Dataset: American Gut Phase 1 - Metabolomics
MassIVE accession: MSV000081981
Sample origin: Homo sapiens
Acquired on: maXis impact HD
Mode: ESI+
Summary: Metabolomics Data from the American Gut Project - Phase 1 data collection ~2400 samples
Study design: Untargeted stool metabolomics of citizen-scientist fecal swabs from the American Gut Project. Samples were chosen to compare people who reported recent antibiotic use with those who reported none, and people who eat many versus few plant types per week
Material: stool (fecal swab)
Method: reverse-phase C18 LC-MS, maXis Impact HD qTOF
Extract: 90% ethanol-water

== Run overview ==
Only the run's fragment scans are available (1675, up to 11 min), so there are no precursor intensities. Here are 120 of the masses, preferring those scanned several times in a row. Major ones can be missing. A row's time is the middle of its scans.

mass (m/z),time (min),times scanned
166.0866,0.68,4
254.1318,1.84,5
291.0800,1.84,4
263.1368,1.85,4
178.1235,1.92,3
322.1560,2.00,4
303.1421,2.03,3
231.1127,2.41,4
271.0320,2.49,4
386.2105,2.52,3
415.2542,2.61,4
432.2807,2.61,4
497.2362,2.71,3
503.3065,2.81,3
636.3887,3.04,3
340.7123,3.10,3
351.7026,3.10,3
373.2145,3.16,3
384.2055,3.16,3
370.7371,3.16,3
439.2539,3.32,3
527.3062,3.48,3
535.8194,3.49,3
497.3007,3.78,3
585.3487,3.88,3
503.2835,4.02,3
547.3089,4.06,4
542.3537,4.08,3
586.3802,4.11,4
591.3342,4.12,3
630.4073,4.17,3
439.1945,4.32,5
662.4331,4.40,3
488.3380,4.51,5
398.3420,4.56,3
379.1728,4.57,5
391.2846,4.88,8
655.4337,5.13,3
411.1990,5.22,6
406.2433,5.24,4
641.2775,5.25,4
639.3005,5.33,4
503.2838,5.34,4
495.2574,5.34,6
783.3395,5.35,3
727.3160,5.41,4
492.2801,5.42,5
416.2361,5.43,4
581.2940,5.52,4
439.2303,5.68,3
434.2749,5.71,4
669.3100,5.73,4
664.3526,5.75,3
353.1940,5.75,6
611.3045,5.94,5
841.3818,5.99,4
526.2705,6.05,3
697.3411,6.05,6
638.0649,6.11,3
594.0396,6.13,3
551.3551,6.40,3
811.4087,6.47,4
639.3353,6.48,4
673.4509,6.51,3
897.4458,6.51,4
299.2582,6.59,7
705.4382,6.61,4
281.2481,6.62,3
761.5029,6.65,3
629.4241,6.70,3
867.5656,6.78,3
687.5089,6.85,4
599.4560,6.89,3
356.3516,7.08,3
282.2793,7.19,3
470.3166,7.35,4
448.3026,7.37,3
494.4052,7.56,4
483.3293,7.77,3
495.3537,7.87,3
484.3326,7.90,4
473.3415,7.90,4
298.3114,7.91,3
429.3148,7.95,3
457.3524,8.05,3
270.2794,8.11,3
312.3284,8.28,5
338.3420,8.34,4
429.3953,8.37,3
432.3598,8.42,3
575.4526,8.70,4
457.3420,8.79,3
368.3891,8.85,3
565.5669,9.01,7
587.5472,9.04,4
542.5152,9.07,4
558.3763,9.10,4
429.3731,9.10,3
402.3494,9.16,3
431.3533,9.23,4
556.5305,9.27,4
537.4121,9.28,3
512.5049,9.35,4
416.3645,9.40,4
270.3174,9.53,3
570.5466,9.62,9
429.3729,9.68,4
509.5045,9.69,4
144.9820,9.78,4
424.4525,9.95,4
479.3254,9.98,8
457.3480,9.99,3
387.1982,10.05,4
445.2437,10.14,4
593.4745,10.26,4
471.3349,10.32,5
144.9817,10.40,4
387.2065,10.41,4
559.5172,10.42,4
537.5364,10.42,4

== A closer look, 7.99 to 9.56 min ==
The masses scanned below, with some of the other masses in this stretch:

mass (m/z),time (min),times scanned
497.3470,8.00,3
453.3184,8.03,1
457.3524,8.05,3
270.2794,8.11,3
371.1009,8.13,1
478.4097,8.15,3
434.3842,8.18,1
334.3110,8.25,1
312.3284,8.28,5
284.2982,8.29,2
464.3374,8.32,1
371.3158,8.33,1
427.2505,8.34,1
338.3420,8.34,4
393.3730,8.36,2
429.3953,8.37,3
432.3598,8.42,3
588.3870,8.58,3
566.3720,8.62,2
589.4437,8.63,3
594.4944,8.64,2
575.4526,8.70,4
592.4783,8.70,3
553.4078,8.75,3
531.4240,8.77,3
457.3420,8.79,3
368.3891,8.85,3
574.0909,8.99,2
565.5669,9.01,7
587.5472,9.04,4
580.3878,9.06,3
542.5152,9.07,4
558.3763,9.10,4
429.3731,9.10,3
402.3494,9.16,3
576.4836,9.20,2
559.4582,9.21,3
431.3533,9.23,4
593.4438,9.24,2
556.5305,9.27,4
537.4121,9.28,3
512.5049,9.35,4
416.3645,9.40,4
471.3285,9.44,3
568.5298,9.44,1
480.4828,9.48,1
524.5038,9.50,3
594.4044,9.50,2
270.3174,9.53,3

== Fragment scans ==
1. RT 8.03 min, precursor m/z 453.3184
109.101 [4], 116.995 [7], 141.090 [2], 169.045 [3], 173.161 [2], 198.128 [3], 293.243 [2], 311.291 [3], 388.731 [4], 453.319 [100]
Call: Tentatively Sorbitan stearate, CCCCCCCCCCCCCCCCCC(=O)OCC(O)C1OCC(O)C1O or a related isomer (C24H46O6, [M+Na]+). (p = 0.61).
Assigned peaks:
  109.101 = C8H13+
  141.090 = C8H13O2+
  293.243 = C17H34NaO2+ loss of C7H12O4
  453.319 = C24H46NaO6+ (precursor)

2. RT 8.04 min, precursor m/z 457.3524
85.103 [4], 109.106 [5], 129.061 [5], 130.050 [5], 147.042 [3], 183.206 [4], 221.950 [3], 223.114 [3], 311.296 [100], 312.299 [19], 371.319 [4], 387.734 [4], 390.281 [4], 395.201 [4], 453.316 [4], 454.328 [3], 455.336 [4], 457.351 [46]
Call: Ion formula probably C26H49O6+. This scan alone may not settle the call.

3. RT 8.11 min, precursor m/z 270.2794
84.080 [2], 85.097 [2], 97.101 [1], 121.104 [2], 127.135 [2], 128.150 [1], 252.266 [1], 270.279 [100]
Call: Likely formula C17H35NO ([M+H]+, ion C17H36NO+).

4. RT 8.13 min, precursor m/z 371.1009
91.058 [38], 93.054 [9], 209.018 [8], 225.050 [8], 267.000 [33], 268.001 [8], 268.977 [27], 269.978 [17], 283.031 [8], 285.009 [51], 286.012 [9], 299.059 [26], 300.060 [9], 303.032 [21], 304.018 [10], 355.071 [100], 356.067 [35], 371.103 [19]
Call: Reads as siloxane background ion. (p = 0.95)

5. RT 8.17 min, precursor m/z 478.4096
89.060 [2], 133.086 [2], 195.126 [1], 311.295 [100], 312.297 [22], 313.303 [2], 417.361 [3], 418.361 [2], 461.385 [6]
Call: Ion formula C26H56NO6+; adduct and structure open. Much of the strong signal is not assigned to this ion.

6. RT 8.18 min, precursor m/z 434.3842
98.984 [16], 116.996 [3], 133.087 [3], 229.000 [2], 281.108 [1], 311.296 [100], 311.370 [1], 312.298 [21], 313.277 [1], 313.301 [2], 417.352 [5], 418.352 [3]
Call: Ion formula C24H52NO5+; adduct and structure open. Much of the strong signal is not assigned to this ion.

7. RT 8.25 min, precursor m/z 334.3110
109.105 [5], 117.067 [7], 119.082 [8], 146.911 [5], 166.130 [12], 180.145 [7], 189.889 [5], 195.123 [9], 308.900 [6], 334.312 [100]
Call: Ion formula probably C22H40NO+. This scan alone may not settle the call.

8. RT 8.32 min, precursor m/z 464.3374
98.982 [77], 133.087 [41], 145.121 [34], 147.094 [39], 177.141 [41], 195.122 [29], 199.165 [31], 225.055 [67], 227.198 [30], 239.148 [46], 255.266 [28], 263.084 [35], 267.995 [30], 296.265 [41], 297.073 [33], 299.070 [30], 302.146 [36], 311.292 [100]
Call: Ion formula probably C27H46NO5+. Much of the strong signal is not assigned to this ion.

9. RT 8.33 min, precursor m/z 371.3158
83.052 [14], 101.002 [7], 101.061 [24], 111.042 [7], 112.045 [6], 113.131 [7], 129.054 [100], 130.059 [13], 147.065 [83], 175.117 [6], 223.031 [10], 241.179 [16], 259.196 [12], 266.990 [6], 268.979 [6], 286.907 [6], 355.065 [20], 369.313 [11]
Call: Ion formula C22H43O4+; adduct and structure open. This scan alone may not settle the call. (p = 0.97).
Assigned peaks:
  113.131 = C8H17+
  129.054 = C6H9O3+
  147.065 = C6H11O4+
  241.179 = C14H25O3+ loss of C8H18O

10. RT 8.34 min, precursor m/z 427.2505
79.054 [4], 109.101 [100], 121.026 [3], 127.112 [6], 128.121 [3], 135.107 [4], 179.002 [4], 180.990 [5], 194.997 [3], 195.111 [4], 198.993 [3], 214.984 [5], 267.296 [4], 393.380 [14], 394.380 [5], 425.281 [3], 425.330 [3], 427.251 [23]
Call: Low-mass fragments fit 127.112 C8H15O+, 109.101 C8H13+.

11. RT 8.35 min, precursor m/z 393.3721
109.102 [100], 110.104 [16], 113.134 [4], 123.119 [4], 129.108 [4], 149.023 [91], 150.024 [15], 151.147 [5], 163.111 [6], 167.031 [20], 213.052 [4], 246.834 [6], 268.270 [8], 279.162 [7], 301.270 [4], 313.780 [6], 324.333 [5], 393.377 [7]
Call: Ion formula probably C26H49O2+. This scan alone may not settle the call. Much of the strong signal is not assigned to this ion.

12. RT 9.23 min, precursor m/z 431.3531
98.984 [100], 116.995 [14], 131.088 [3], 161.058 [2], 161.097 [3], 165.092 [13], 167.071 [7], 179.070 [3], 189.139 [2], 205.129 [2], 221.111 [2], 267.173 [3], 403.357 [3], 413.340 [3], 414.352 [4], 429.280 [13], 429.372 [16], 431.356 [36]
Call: Ion formula probably C28H47O3+. This scan alone may not settle the call. Much of the strong signal is not assigned to this ion.

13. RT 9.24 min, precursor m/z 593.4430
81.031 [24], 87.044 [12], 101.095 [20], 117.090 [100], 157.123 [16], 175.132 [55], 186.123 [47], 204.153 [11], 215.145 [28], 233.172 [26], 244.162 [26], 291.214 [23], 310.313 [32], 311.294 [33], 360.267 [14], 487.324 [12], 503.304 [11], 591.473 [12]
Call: Low-mass fragments fit 87.044 C4H7O2+.

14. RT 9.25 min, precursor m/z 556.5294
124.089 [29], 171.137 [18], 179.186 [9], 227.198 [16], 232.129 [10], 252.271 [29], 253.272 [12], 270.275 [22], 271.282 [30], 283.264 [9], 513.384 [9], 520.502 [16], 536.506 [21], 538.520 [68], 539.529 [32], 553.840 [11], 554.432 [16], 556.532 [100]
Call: Ion formula probably C34H70NO4+.

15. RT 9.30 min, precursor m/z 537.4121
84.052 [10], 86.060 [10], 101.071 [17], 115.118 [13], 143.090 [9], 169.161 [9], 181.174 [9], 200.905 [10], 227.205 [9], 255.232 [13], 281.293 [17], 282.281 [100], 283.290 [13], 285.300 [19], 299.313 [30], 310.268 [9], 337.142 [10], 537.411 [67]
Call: Ion formula probably C30H58NaO6+. This ion alone may not settle the call. Much of the strong signal is not assigned to this ion.

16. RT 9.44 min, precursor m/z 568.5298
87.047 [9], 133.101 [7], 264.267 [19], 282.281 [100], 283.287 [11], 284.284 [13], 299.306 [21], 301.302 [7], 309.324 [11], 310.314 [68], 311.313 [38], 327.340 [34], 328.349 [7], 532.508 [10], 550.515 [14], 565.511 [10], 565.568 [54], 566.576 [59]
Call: Ion formula probably C35H70NO4+. Much of the strong signal is not assigned to this ion.

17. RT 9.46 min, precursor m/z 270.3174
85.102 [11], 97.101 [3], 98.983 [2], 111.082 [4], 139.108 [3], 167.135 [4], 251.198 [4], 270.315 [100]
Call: Ion formula C18H40N+; adduct and structure open. This scan alone may not settle the call.

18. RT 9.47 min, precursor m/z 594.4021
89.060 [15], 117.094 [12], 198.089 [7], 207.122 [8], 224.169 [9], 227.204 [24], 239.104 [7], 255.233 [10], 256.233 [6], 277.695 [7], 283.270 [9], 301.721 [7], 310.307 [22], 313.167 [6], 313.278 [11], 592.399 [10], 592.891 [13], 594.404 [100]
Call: Low-mass fragments fit 89.060 C4H9O2+.

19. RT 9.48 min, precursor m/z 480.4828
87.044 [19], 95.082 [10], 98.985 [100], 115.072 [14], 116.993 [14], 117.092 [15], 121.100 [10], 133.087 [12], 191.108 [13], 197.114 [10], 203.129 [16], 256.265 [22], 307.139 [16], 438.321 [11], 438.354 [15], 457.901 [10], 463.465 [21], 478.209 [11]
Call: Low-mass fragments fit 121.100 C9H13+, 87.044 C4H7O2+.

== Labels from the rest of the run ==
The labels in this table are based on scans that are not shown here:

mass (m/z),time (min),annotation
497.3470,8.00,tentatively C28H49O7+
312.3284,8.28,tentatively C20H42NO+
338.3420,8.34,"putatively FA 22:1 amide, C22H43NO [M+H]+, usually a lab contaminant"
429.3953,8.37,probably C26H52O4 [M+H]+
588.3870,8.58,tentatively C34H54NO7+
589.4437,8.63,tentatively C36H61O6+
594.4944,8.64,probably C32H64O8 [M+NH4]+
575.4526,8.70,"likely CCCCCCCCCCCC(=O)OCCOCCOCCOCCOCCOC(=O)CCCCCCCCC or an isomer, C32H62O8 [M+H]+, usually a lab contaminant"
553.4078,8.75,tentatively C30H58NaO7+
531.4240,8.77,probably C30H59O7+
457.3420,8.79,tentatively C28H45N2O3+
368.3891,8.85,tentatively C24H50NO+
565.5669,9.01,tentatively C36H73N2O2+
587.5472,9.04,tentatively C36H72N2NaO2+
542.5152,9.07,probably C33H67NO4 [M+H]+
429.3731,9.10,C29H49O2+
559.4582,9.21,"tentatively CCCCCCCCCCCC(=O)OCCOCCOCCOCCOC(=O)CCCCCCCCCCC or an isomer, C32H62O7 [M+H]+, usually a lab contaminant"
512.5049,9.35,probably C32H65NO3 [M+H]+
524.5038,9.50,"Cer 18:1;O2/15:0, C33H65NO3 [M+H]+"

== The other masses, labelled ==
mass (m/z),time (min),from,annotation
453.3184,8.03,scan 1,"tentatively Sorbitan stearate or an isomer, C24H46O6 [M+Na]+, usually a lab contaminant"
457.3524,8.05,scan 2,tentatively C26H49O6+
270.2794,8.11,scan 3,probably C17H35NO [M+H]+
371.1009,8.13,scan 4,probably a siloxane background ion
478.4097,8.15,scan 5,probably C26H56NO6+ (the spectrum may be mixed)
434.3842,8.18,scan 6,probably C24H52NO5+ (the spectrum may be mixed)
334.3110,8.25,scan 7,tentatively C22H40NO+
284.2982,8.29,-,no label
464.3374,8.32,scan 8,tentatively C27H46NO5+ (the spectrum may be mixed)
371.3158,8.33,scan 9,probably C22H43O4+
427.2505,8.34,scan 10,no label
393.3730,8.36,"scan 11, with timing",probably [M+H-2H2O]+ of the molecule that gives 429.3953 (C26H52O4)
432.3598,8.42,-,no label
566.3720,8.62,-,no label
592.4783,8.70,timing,"probably [M+NH4]+ of the molecule that gives 575.4526 (C32H62O8), usually a lab contaminant"
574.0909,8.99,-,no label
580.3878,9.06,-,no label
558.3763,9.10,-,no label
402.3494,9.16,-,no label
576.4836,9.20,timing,"probably [M+NH4]+ of the molecule that gives 559.4582 (C32H62O7), usually a lab contaminant"
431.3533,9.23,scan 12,tentatively C28H47O3+ (the spectrum may be mixed)
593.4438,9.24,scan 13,no label
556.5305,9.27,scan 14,tentatively C34H70NO4+
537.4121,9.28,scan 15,tentatively C30H58NaO6+ (the spectrum may be mixed)
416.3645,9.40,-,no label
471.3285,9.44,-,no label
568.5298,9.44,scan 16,tentatively C35H70NO4+ (the spectrum may be mixed)
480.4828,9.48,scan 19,no label
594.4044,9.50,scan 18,no label
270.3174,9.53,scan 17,probably C18H40N+

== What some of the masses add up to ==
- At 8.37 min, 2 masses probably come from one molecule, C26H52O4: 429.3953 [M+H]+ and 393.3730 [M+H-2H2O]+.
- At 8.70 min, 2 masses probably come from one molecule, likely CCCCCCCCCCCC(=O)OCCOCCOCCOCCOCCOC(=O)CCCCCCCCC or an isomer (C32H62O8), usually a lab contaminant: 575.4526 [M+H]+ and 592.4783 [M+NH4]+.
- At 9.21 min, 2 masses probably come from one molecule, tentatively CCCCCCCCCCCC(=O)OCCOCCOCCOCCOC(=O)CCCCCCCCCCC or an isomer (C32H62O7), usually a lab contaminant: 559.4582 [M+H]+ and 576.4836 [M+NH4]+.